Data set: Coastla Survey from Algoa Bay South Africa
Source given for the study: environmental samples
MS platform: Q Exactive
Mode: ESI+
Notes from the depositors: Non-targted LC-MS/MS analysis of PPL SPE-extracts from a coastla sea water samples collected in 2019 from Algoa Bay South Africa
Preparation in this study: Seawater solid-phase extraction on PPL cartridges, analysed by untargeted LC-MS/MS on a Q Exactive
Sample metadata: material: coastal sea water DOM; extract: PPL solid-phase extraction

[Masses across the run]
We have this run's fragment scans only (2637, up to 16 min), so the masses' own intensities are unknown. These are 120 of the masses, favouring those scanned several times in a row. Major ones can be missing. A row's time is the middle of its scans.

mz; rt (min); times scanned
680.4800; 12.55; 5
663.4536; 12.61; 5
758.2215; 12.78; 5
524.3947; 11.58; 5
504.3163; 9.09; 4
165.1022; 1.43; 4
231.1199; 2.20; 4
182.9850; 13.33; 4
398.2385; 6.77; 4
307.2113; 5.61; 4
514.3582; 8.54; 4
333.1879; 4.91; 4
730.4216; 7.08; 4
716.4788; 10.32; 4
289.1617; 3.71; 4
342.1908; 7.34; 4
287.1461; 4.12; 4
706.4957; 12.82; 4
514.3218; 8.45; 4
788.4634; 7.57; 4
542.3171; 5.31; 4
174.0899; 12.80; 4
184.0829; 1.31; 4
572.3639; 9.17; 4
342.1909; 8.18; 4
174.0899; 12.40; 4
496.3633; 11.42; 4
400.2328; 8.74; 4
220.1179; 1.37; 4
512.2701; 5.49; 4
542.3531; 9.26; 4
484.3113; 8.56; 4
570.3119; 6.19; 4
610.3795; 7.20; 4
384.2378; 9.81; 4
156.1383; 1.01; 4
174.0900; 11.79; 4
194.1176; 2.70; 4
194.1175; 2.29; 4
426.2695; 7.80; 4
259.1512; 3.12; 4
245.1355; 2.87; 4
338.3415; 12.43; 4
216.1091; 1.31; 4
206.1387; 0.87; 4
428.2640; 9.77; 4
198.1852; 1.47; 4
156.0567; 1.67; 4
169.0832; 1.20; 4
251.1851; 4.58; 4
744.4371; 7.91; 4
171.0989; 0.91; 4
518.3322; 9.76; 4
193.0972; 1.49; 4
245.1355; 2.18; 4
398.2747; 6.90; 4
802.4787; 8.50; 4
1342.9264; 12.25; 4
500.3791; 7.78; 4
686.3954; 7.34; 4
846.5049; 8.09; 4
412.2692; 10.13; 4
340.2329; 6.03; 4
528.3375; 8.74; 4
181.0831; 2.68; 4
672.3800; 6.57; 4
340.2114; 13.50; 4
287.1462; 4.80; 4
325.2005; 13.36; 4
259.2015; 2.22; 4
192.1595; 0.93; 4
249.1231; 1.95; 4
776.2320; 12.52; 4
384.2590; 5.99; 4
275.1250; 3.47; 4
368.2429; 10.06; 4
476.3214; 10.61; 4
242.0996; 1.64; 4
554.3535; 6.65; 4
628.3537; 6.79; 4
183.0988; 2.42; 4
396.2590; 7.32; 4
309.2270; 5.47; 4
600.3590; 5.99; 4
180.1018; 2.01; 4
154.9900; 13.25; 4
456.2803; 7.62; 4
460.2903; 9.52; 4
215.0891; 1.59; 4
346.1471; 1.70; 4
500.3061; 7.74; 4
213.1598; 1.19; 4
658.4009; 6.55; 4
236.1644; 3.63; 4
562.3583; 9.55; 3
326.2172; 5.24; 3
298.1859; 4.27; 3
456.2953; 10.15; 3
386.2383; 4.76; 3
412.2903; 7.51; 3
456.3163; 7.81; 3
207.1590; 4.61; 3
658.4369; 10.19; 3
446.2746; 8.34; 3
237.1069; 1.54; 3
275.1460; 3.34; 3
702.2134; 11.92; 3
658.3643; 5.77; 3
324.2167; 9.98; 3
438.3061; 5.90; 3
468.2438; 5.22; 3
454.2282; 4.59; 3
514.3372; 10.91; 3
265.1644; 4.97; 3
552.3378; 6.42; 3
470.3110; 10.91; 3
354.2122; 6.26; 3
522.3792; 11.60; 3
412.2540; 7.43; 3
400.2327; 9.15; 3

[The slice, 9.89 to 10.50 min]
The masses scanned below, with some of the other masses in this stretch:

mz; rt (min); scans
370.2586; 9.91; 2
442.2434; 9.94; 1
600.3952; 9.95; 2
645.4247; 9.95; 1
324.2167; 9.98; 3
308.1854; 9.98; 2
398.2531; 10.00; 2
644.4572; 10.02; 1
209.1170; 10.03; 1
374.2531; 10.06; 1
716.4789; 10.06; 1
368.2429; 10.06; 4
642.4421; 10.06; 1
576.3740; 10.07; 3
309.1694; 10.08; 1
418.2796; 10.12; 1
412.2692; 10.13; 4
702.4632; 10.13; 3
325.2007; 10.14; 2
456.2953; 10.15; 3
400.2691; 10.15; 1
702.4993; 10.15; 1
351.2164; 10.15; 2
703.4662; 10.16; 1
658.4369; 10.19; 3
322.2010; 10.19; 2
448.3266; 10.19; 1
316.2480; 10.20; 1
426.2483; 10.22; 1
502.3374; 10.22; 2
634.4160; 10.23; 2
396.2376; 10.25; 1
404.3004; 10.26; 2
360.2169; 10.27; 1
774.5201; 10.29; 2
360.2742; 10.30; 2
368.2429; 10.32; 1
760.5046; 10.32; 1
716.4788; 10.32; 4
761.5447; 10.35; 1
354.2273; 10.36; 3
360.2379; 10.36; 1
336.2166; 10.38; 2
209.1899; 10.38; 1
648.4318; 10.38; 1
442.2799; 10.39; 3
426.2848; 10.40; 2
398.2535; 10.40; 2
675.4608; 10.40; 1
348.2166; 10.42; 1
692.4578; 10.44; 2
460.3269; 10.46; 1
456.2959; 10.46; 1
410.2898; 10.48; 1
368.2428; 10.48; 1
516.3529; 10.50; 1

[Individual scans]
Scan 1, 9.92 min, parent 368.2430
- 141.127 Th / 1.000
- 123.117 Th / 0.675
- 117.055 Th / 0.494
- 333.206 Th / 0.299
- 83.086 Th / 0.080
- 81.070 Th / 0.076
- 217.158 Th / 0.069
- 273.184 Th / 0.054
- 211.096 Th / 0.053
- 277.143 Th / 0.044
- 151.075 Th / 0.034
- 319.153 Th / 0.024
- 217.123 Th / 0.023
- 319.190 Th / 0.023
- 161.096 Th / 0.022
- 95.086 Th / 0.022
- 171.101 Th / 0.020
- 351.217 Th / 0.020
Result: Composition C20H34NO5+; not identified further. Confidence 1.00.
Peak formulas, by exact mass:
- 81.070 C6H9+
- 83.086 C6H11+
- 117.055 C5H9O3+
- 123.117 C9H15+
- 141.127 C9H17O+
- 211.096 C11H15O4+
- 217.158 C15H21O+
- 273.184 C18H25O2+
- 333.206 C20H29O4+

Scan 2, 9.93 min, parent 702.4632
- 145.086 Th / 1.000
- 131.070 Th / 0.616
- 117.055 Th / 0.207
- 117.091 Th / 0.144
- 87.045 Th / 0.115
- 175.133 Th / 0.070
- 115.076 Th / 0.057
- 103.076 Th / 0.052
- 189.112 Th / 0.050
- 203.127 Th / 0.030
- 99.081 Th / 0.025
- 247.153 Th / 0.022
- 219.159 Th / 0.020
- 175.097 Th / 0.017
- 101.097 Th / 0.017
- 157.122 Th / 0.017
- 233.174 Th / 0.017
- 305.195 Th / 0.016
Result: Likely formula C33H64O14 ([M+NH4]+, ion C33H68NO14+). Confidence 0.92.
Peak formulas, by exact mass:
- 87.045 C4H7O2+
- 103.076 C5H11O2+
- 115.076 C6H11O2+
- 117.055 C5H9O3+
- 117.091 C6H13O2+
- 131.070 C6H11O3+
- 145.086 C7H13O3+
- 175.133 C9H19O3+
- 189.112 C9H17O4+

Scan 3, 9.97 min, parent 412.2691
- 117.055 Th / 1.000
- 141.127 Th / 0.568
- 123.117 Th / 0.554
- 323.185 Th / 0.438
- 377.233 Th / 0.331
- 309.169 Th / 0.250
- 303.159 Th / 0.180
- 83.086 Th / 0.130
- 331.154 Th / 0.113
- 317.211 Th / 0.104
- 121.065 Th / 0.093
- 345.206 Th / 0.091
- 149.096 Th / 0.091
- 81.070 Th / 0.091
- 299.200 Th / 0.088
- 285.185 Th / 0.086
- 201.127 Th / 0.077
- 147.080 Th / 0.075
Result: Likely formula C22H34O6 ([M+NH4]+, ion C22H38NO6+). Confidence 0.98.
Peak formulas, by exact mass:
- 81.070 C6H9+
- 83.086 C6H11+
- 117.055 C5H9O3+
- 121.065 C8H9O+
- 123.117 C9H15+
- 141.127 C9H17O+
- 147.080 C10H11O+
- 149.096 C10H13O+
- 201.127 C14H17O+
- 285.185 C19H25O2+
- 299.200 C20H27O2+
- 309.169 C17H25O5+
- 317.211 C20H29O3+
- 323.185 C18H27O5+
- 345.206 C21H29O4+
- 377.233 C22H33O5+

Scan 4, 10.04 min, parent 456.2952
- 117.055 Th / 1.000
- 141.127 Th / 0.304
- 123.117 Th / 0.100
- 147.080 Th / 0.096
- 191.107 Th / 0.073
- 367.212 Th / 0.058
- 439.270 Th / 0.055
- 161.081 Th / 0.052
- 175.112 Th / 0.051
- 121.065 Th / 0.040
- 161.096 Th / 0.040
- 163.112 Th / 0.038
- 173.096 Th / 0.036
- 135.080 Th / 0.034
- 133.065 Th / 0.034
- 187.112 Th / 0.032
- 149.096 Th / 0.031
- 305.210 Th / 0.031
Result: Likely formula C24H38O7 ([M+NH4]+, ion C24H42NO7+). Confidence 0.98.
Peak formulas, by exact mass:
- 117.055 C5H9O3+
- 121.065 C8H9O+
- 123.117 C9H15+
- 141.127 C9H17O+
- 147.080 C10H11O+
- 161.081 C7H13O4+
- 175.112 C12H15O+
- 191.107 C12H15O2+
- 367.212 C20H31O6+
- 439.270 C24H39O7+

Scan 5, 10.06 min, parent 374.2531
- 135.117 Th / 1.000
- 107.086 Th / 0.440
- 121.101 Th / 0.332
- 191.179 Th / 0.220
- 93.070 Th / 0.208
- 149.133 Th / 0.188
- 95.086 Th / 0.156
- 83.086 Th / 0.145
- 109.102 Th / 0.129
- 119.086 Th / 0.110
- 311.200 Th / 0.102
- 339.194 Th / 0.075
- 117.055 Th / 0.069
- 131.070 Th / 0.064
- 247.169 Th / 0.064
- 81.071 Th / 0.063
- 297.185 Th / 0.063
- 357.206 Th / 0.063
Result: Tentative composition C19H36NO6+. Confidence 0.63.
Peak formulas, by exact mass:
- 81.071 C6H9+
- 83.086 C6H11+
- 93.070 C7H9+
- 95.086 C7H11+
- 107.086 C8H11+
- 109.102 C8H13+
- 117.055 C5H9O3+
- 119.086 C9H11+
- 121.101 C9H13+
- 131.070 C6H11O3+
- 135.117 C10H15+
- 149.133 C11H17+
- 191.179 C14H23+
- 247.169 C16H23O2+

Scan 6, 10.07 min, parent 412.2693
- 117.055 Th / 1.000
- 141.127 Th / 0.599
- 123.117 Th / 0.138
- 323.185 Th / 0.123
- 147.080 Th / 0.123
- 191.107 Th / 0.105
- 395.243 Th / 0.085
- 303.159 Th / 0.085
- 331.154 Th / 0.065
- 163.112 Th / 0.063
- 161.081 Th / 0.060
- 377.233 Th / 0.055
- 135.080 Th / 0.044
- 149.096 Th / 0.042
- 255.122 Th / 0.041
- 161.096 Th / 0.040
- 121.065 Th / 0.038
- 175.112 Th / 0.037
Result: Composition C22H38NO6+; not identified further. Confidence 1.00.
Peak formulas, by exact mass:
- 117.055 C5H9O3+
- 123.117 C9H15+
- 135.080 C9H11O+
- 141.127 C9H17O+
- 147.080 C10H11O+
- 149.096 C10H13O+
- 161.081 C7H13O4+
- 163.112 C11H15O+
- 191.107 C12H15O2+
- 255.122 C13H19O5+
- 323.185 C18H27O5+
- 377.233 C22H33O5+
- 395.243 C22H35O6+

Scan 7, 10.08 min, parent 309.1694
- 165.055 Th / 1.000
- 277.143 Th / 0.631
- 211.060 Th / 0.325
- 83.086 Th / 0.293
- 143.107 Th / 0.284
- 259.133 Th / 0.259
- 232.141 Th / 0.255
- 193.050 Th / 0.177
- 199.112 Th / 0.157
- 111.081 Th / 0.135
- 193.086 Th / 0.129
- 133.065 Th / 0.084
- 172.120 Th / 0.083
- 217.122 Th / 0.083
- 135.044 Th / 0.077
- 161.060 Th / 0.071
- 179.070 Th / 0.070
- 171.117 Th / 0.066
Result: Likely formula C17H24O5 ([M+H]+, ion C17H25O5+). Confidence 0.91.
Peak formulas, by exact mass:
- 83.086 C6H11+
- 111.081 C7H11O+
- 133.065 C9H9O+
- 135.044 C8H7O2+
- 143.107 C8H15O2+
- 161.060 C10H9O2+
- 165.055 C9H9O3+
- 171.117 C13H15+
- 179.070 C10H11O3+
- 193.050 C10H9O4+
- 193.086 C11H13O3+
- 199.112 C14H15O+
- 211.060 C10H11O5+
- 217.122 C14H17O2+
- 259.133 C16H19O3+
- 277.143 C16H21O4+

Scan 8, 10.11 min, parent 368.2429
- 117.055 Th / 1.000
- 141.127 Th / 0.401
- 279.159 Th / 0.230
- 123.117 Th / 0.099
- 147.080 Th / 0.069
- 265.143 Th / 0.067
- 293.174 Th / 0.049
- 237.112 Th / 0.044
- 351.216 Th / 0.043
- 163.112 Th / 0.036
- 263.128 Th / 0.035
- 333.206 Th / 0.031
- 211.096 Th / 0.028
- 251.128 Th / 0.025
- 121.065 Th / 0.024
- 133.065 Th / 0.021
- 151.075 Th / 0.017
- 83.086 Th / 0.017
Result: Likely formula C20H30O5 ([M+NH4]+, ion C20H34NO5+). Confidence 0.99.
Peak formulas, by exact mass:
- 117.055 C5H9O3+
- 123.117 C9H15+
- 141.127 C9H17O+
- 147.080 C10H11O+
- 237.112 C13H17O4+
- 265.143 C15H21O4+
- 279.159 C16H23O4+
- 293.174 C17H25O4+
- 351.216 C20H31O5+

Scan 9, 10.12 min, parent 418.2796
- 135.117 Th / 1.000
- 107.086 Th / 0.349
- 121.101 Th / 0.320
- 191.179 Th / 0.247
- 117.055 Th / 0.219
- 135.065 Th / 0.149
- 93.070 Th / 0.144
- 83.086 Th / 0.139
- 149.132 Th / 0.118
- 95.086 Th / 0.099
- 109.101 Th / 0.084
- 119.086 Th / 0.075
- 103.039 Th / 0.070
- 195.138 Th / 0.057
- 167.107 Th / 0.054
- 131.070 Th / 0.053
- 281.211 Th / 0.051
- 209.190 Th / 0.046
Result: Likely formula C21H36O7 ([M+NH4]+, ion C21H40NO7+). Confidence 0.98.
Peak formulas, by exact mass:
- 83.086 C6H11+
- 93.070 C7H9+
- 95.086 C7H11+
- 103.039 C4H7O3+
- 107.086 C8H11+
- 109.101 C8H13+
- 117.055 C5H9O3+
- 119.086 C9H11+
- 121.101 C9H13+
- 131.070 C6H11O3+
- 135.065 C5H11O4+
- 135.117 C10H15+
- 149.132 C11H17+
- 167.107 C10H15O2+
- 191.179 C14H23+
- 195.138 C12H19O2+
- 209.190 C14H25O+
- 281.211 C17H29O3+

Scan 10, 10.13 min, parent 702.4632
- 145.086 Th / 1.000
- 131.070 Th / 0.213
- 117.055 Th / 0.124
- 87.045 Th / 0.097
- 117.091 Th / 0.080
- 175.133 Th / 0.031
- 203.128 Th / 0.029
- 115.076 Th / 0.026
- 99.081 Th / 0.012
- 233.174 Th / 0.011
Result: Likely formula C33H64O14 ([M+NH4]+, ion C33H68NO14+). Confidence 0.92.
Peak formulas, by exact mass:
- 87.045 C4H7O2+
- 117.055 C5H9O3+
- 117.091 C6H13O2+
- 131.070 C6H11O3+
- 145.086 C7H13O3+

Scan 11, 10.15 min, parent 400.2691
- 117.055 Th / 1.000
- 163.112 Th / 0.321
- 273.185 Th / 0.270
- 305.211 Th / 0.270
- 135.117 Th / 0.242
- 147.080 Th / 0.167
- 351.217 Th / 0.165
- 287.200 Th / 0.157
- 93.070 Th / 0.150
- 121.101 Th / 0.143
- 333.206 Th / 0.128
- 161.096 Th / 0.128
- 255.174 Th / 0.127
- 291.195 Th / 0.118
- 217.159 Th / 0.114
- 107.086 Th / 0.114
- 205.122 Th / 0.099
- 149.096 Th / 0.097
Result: Likely formula C21H34O6 ([M+NH4]+, ion C21H38NO6+). Confidence 0.94.
Peak formulas, by exact mass:
- 93.070 C7H9+
- 107.086 C8H11+
- 117.055 C5H9O3+
- 121.101 C9H13+
- 135.117 C10H15+
- 147.080 C10H11O+
- 149.096 C10H13O+
- 161.096 C11H13O+
- 163.112 C11H15O+
- 205.122 C13H17O2+
- 217.159 C15H21O+
- 255.174 C18H23O+
- 273.185 C18H25O2+
- 287.200 C19H27O2+
- 291.195 C18H27O3+
- 305.211 C19H29O3+
- 333.206 C20H29O4+
- 351.217 C20H31O5+

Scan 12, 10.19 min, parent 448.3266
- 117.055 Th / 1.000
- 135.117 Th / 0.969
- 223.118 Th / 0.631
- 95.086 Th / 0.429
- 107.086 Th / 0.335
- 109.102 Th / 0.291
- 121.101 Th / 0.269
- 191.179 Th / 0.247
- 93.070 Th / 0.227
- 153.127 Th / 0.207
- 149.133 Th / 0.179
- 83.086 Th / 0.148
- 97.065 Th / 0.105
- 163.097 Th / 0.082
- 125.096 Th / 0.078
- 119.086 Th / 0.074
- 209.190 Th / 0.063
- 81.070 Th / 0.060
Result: Likely formula C23H42O7 ([M+NH4]+, ion C23H46NO7+). Confidence 0.94.
Peak formulas, by exact mass:
- 81.070 C6H9+
- 83.086 C6H11+
- 93.070 C7H9+
- 95.086 C7H11+
- 97.065 C6H9O+
- 107.086 C8H11+
- 109.102 C8H13+
- 117.055 C5H9O3+
- 119.086 C9H11+
- 121.101 C9H13+
- 125.096 C8H13O+
- 135.117 C10H15+
- 149.133 C11H17+
- 153.127 C10H17O+
- 163.097 C7H15O4+
- 191.179 C14H23+
- 209.190 C14H25O+
- 223.118 C9H19O6+

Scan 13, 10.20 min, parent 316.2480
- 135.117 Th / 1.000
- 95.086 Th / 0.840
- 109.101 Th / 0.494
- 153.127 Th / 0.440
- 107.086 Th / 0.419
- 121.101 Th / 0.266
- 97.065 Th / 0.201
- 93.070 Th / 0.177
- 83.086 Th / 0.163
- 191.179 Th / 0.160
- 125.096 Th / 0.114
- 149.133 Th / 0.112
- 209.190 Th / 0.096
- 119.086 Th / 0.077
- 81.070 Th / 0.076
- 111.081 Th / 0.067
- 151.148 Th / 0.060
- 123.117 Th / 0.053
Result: Composition C17H34NO4+; not identified further. Confidence 1.00.
Peak formulas, by exact mass:
- 81.070 C6H9+
- 83.086 C6H11+
- 93.070 C7H9+
- 95.086 C7H11+
- 97.065 C6H9O+
- 107.086 C8H11+
- 109.101 C8H13+
- 111.081 C7H11O+
- 119.086 C9H11+
- 121.101 C9H13+
- 123.117 C9H15+
- 125.096 C8H13O+
- 135.117 C10H15+
- 149.133 C11H17+
- 151.148 C11H19+
- 153.127 C10H17O+
- 191.179 C14H23+
- 209.190 C14H25O+

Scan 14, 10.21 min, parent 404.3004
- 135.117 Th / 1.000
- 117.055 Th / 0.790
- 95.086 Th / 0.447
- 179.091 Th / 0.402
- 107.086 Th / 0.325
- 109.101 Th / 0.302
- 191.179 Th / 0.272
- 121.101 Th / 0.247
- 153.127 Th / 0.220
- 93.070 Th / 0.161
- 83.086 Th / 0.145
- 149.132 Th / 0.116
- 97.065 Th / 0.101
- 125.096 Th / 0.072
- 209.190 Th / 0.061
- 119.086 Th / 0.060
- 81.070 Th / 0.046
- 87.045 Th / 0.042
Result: Likely formula C21H38O6 ([M+NH4]+, ion C21H42NO6+). Confidence 0.98.
Peak formulas, by exact mass:
- 81.070 C6H9+
- 83.086 C6H11+
- 87.045 C4H7O2+
- 93.070 C7H9+
- 95.086 C7H11+
- 97.065 C6H9O+
- 107.086 C8H11+
- 109.101 C8H13+
- 117.055 C5H9O3+
- 119.086 C9H11+
- 121.101 C9H13+
- 125.096 C8H13O+
- 135.117 C10H15+
- 149.132 C11H17+
- 153.127 C10H17O+
- 179.091 C7H15O5+
- 191.179 C14H23+
- 209.190 C14H25O+

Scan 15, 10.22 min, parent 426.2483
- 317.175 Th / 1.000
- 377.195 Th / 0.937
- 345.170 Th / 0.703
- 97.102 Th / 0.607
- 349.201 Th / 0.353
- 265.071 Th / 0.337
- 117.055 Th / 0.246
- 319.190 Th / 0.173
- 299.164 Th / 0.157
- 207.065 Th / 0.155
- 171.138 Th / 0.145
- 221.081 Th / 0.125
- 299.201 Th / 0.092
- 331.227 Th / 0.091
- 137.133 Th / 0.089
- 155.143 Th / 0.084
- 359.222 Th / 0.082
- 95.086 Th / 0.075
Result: Likely formula C22H32O7 ([M+NH4]+, ion C22H36NO7+). Confidence 0.98.
Peak formulas, by exact mass:
- 95.086 C7H11+
- 97.102 C7H13+
- 117.055 C5H9O3+
- 137.133 C10H17+
- 155.143 C10H19O+
- 171.138 C10H19O2+
- 207.065 C11H11O4+
- 221.081 C12H13O4+
- 299.164 C19H23O3+
- 299.201 C20H27O2+
- 317.175 C19H25O4+
- 319.190 C19H27O4+
- 331.227 C21H31O3+
- 345.170 C20H25O5+
- 349.201 C20H29O5+
- 377.195 C21H29O6+

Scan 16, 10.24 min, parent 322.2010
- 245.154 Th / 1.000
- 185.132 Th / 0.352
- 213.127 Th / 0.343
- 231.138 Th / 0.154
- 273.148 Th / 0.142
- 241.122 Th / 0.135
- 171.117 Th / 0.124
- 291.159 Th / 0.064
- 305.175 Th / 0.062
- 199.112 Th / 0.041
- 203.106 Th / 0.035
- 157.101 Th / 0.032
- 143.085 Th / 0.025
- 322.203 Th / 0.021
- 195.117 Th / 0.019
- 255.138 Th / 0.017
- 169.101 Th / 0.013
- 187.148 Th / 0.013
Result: Composition C18H28NO4+; not identified further. Confidence 1.00.
Peak formulas, by exact mass:
- 171.117 C13H15+
- 185.132 C14H17+
- 213.127 C15H17O+
- 231.138 C15H19O2+
- 241.122 C16H17O2+
- 245.154 C16H21O2+
- 273.148 C17H21O3+
- 291.159 C17H23O4+
- 305.175 C18H25O4+
- 322.203 C18H28NO4+ (precursor)

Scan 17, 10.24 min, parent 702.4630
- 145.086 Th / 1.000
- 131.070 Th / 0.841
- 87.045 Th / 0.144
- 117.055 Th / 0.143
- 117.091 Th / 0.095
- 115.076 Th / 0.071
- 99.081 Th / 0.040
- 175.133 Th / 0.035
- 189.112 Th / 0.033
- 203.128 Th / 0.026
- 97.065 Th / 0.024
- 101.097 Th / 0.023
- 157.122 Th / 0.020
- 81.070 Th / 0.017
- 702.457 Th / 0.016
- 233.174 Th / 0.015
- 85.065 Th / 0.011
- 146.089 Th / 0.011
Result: Likely formula C33H64O14 ([M+NH4]+, ion C33H68NO14+). Confidence 0.92.
Peak formulas, by exact mass:
- 87.045 C4H7O2+
- 99.081 C6H11O+
- 115.076 C6H11O2+
- 117.055 C5H9O3+
- 117.091 C6H13O2+
- 131.070 C6H11O3+
- 145.086 C7H13O3+
- 702.457 C33H68NO14+ (precursor)

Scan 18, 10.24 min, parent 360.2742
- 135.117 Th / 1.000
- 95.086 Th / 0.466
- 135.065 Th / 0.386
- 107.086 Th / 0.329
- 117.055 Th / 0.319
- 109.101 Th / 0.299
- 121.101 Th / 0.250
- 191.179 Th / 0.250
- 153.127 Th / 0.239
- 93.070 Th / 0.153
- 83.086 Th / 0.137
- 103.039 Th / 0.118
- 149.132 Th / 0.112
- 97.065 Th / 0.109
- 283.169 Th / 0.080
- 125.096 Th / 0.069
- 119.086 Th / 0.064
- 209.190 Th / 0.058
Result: Likely formula C19H34O5 ([M+NH4]+, ion C19H38NO5+). Confidence 0.98.
Peak formulas, by exact mass:
- 83.086 C6H11+
- 93.070 C7H9+
- 95.086 C7H11+
- 97.065 C6H9O+
- 103.039 C4H7O3+
- 107.086 C8H11+
- 109.101 C8H13+
- 117.055 C5H9O3+
- 119.086 C9H11+
- 121.101 C9H13+
- 125.096 C8H13O+
- 135.065 C5H11O4+
- 135.117 C10H15+
- 149.132 C11H17+
- 153.127 C10H17O+
- 191.179 C14H23+
- 209.190 C14H25O+

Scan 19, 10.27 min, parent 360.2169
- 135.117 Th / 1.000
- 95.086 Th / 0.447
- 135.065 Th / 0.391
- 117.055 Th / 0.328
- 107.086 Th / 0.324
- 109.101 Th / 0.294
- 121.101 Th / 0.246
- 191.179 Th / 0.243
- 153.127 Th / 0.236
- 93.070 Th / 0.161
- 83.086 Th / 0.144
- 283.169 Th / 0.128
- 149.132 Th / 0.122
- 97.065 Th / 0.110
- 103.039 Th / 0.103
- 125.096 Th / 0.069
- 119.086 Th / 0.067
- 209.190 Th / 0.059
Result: Composition C21H30NO4+; not identified further. Confidence 0.99.
Peak formulas, by exact mass:
- 83.086 C6H11+
- 93.070 C7H9+
- 95.086 C7H11+
- 97.065 C6H9O+
- 103.039 C4H7O3+
- 107.086 C8H11+
- 109.101 C8H13+
- 117.055 C5H9O3+
- 119.086 C9H11+
- 121.101 C9H13+
- 125.096 C8H13O+
- 135.065 C5H11O4+
- 135.117 C10H15+
- 149.132 C11H17+
- 153.127 C10H17O+
- 191.179 C14H23+
- 209.190 C14H25O+
- 283.169 C19H23O2+

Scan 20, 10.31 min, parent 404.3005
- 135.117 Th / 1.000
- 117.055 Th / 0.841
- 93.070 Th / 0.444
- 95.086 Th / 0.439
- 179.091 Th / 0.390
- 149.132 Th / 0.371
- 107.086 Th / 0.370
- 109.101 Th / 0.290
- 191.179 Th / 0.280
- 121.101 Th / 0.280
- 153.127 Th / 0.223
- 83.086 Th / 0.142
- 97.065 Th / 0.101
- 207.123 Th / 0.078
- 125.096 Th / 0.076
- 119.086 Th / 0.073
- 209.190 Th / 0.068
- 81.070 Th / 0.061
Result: Likely formula C21H38O6 ([M+NH4]+, ion C21H42NO6+). Confidence 0.98.
Peak formulas, by exact mass:
- 81.070 C6H9+
- 83.086 C6H11+
- 93.070 C7H9+
- 95.086 C7H11+
- 97.065 C6H9O+
- 107.086 C8H11+
- 109.101 C8H13+
- 117.055 C5H9O3+
- 119.086 C9H11+
- 121.101 C9H13+
- 125.096 C8H13O+
- 135.117 C10H15+
- 149.132 C11H17+
- 153.127 C10H17O+
- 179.091 C7H15O5+
- 191.179 C14H23+
- 207.123 C9H19O5+
- 209.190 C14H25O+

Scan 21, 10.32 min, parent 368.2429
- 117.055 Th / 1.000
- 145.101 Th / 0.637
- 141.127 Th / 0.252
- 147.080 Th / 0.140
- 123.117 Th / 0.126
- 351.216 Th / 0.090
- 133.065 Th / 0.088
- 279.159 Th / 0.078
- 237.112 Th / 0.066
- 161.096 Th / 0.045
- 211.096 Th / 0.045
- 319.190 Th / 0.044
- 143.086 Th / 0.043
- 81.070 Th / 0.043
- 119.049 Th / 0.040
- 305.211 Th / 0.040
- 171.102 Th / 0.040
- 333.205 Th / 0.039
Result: Likely formula C20H30O5 ([M+NH4]+, ion C20H34NO5+). Confidence 0.94.
Peak formulas, by exact mass:
- 81.070 C6H9+
- 117.055 C5H9O3+
- 119.049 C8H7O+
- 123.117 C9H15+
- 133.065 C9H9O+
- 141.127 C9H17O+
- 143.086 C11H11+
- 145.101 C11H13+
- 147.080 C10H11O+
- 161.096 C11H13O+
- 211.096 C11H15O4+
- 237.112 C13H17O4+
- 279.159 C16H23O4+
- 319.190 C19H27O4+
- 351.216 C20H31O5+

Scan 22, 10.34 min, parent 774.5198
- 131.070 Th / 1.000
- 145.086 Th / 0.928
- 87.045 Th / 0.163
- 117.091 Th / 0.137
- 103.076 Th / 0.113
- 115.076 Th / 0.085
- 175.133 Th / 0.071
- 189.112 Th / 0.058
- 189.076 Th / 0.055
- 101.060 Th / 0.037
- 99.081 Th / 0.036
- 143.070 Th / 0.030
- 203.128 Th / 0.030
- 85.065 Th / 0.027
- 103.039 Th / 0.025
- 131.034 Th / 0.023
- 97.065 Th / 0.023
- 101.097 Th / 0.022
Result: Likely formula C37H72O15 ([M+NH4]+, ion C37H76NO15+). Confidence 0.76.
Peak formulas, by exact mass:
- 87.045 C4H7O2+
- 103.076 C5H11O2+
- 115.076 C6H11O2+
- 117.091 C6H13O2+
- 131.070 C6H11O3+
- 145.086 C7H13O3+
- 175.133 C9H19O3+
- 189.076 C8H13O5+
- 189.112 C9H17O4+

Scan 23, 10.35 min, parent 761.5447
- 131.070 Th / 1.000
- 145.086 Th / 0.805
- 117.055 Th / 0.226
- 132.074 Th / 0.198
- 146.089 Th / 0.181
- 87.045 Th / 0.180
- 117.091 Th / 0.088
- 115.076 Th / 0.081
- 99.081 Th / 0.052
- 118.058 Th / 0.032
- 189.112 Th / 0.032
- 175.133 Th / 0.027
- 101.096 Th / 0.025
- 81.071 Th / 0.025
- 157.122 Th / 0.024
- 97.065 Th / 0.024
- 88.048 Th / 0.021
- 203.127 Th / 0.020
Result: Tentative composition C37H78NO14+. What was isolated is the M+1 isotope of that ion. Confidence 0.74.

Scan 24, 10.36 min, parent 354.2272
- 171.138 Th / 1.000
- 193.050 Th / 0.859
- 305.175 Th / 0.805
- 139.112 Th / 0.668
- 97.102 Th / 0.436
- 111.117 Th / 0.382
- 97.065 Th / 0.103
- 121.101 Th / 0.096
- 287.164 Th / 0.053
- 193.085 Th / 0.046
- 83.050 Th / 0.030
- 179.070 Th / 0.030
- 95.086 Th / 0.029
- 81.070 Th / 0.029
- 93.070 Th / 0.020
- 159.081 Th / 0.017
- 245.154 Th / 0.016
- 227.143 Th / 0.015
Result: Composition C19H32NO5+; not identified further. Confidence 0.99.
Peak formulas, by exact mass:
- 97.065 C6H9O+
- 97.102 C7H13+
- 111.117 C8H15+
- 121.101 C9H13+
- 139.112 C9H15O+
- 171.138 C10H19O2+
- 193.050 C10H9O4+
- 193.085 C11H13O3+
- 287.164 C18H23O3+
- 305.175 C18H25O4+

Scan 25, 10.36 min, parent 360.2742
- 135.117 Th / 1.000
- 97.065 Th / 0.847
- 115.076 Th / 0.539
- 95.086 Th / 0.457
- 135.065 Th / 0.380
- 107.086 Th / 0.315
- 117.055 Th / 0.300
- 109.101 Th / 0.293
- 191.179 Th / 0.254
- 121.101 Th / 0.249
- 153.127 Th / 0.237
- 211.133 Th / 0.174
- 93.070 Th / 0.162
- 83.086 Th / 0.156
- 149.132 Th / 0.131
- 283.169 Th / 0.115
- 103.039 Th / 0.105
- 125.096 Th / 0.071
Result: Likely formula C19H34O5 ([M+NH4]+, ion C19H38NO5+). Confidence 0.97.
Peak formulas, by exact mass:
- 83.086 C6H11+
- 93.070 C7H9+
- 95.086 C7H11+
- 97.065 C6H9O+
- 103.039 C4H7O3+
- 107.086 C8H11+
- 109.101 C8H13+
- 115.076 C6H11O2+
- 117.055 C5H9O3+
- 121.101 C9H13+
- 125.096 C8H13O+
- 135.065 C5H11O4+
- 135.117 C10H15+
- 149.132 C11H17+
- 153.127 C10H17O+
- 191.179 C14H23+

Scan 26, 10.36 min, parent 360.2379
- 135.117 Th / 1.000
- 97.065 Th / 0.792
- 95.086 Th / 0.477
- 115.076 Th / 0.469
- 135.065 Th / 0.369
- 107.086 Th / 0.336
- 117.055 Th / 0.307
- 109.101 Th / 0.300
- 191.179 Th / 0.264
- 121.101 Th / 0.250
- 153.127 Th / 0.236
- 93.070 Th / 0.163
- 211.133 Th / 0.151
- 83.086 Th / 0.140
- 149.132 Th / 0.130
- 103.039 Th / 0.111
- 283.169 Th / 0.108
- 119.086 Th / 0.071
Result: Likely formula C18H30O6 ([M+NH4]+, ion C18H34NO6+). Confidence 0.90.
Peak formulas, by exact mass:
- 83.086 C6H11+
- 93.070 C7H9+
- 95.086 C7H11+
- 97.065 C6H9O+
- 103.039 C4H7O3+
- 107.086 C8H11+
- 109.101 C8H13+
- 115.076 C6H11O2+
- 117.055 C5H9O3+
- 119.086 C9H11+
- 121.101 C9H13+
- 135.065 C5H11O4+
- 135.117 C10H15+
- 149.132 C11H17+
- 153.127 C10H17O+
- 191.179 C14H23+
- 211.133 C12H19O3+

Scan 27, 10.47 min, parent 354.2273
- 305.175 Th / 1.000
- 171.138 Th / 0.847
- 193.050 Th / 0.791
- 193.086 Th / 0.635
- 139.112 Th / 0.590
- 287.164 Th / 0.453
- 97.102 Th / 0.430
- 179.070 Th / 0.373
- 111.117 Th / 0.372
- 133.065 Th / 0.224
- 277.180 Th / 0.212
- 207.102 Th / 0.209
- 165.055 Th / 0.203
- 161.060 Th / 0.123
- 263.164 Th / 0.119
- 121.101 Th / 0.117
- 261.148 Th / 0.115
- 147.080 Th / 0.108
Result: Composition C19H32NO5+; not identified further. Confidence 0.99.
Peak formulas, by exact mass:
- 97.102 C7H13+
- 111.117 C8H15+
- 121.101 C9H13+
- 133.065 C9H9O+
- 139.112 C9H15O+
- 147.080 C10H11O+
- 161.060 C10H9O2+
- 165.055 C9H9O3+
- 171.138 C10H19O2+
- 179.070 C10H11O3+
- 193.050 C10H9O4+
- 193.086 C11H13O3+
- 207.102 C12H15O3+
- 261.148 C16H21O3+
- 263.164 C16H23O3+
- 277.180 C17H25O3+
- 287.164 C18H23O3+
- 305.175 C18H25O4+

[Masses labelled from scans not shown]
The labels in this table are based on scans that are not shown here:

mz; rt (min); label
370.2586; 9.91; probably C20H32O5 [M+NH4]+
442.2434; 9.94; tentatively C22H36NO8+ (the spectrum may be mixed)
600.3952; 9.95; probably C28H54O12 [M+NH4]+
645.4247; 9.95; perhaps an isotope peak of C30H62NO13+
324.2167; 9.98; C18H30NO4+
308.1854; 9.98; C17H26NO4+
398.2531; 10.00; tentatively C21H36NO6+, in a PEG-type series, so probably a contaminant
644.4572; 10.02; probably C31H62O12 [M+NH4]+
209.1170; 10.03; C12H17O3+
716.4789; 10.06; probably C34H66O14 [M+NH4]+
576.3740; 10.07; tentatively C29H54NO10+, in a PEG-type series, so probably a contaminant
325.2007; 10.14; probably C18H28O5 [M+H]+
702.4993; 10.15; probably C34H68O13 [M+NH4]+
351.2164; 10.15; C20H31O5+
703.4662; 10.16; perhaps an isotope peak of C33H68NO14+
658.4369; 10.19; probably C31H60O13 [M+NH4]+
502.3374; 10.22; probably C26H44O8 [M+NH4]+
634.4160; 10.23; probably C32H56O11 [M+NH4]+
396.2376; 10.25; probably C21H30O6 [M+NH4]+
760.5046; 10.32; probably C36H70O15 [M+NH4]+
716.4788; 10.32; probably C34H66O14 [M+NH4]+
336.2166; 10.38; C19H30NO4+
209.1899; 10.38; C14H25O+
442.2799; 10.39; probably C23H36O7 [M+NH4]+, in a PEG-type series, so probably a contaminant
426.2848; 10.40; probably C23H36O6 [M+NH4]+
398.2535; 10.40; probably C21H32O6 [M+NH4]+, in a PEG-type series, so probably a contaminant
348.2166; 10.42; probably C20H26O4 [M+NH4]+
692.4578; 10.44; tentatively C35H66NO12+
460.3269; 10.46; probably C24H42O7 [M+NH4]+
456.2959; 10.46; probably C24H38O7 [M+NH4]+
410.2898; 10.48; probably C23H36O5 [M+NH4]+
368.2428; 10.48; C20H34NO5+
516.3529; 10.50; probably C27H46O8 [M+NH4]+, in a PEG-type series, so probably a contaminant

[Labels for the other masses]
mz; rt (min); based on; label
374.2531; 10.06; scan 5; tentatively C19H36NO6+
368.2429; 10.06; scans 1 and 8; probably C20H30O5 [M+NH4]+
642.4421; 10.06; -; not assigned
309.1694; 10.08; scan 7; probably C17H24O5 [M+H]+
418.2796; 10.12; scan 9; probably C21H36O7 [M+NH4]+
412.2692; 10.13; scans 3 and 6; probably C22H34O6 [M+NH4]+
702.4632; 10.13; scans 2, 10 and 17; probably C33H64O14 [M+NH4]+
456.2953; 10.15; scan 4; probably C24H38O7 [M+NH4]+
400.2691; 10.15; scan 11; probably C21H34O6 [M+NH4]+, in a PEG-type series, so probably a contaminant
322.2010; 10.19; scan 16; C18H28NO4+
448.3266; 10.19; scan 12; probably C23H42O7 [M+NH4]+
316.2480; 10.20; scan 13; C17H34NO4+
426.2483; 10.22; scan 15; probably C22H32O7 [M+NH4]+
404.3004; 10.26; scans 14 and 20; probably C21H38O6 [M+NH4]+
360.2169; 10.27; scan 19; C21H30NO4+
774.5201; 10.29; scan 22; probably C37H72O15 [M+NH4]+
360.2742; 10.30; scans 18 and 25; probably C19H34O5 [M+NH4]+
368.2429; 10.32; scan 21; probably C20H30O5 [M+NH4]+
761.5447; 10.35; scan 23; perhaps an isotope peak of C37H78NO14+
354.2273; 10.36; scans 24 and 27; C19H32NO5+, in a PEG-type series, so probably a contaminant
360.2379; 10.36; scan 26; probably C18H30O6 [M+NH4]+
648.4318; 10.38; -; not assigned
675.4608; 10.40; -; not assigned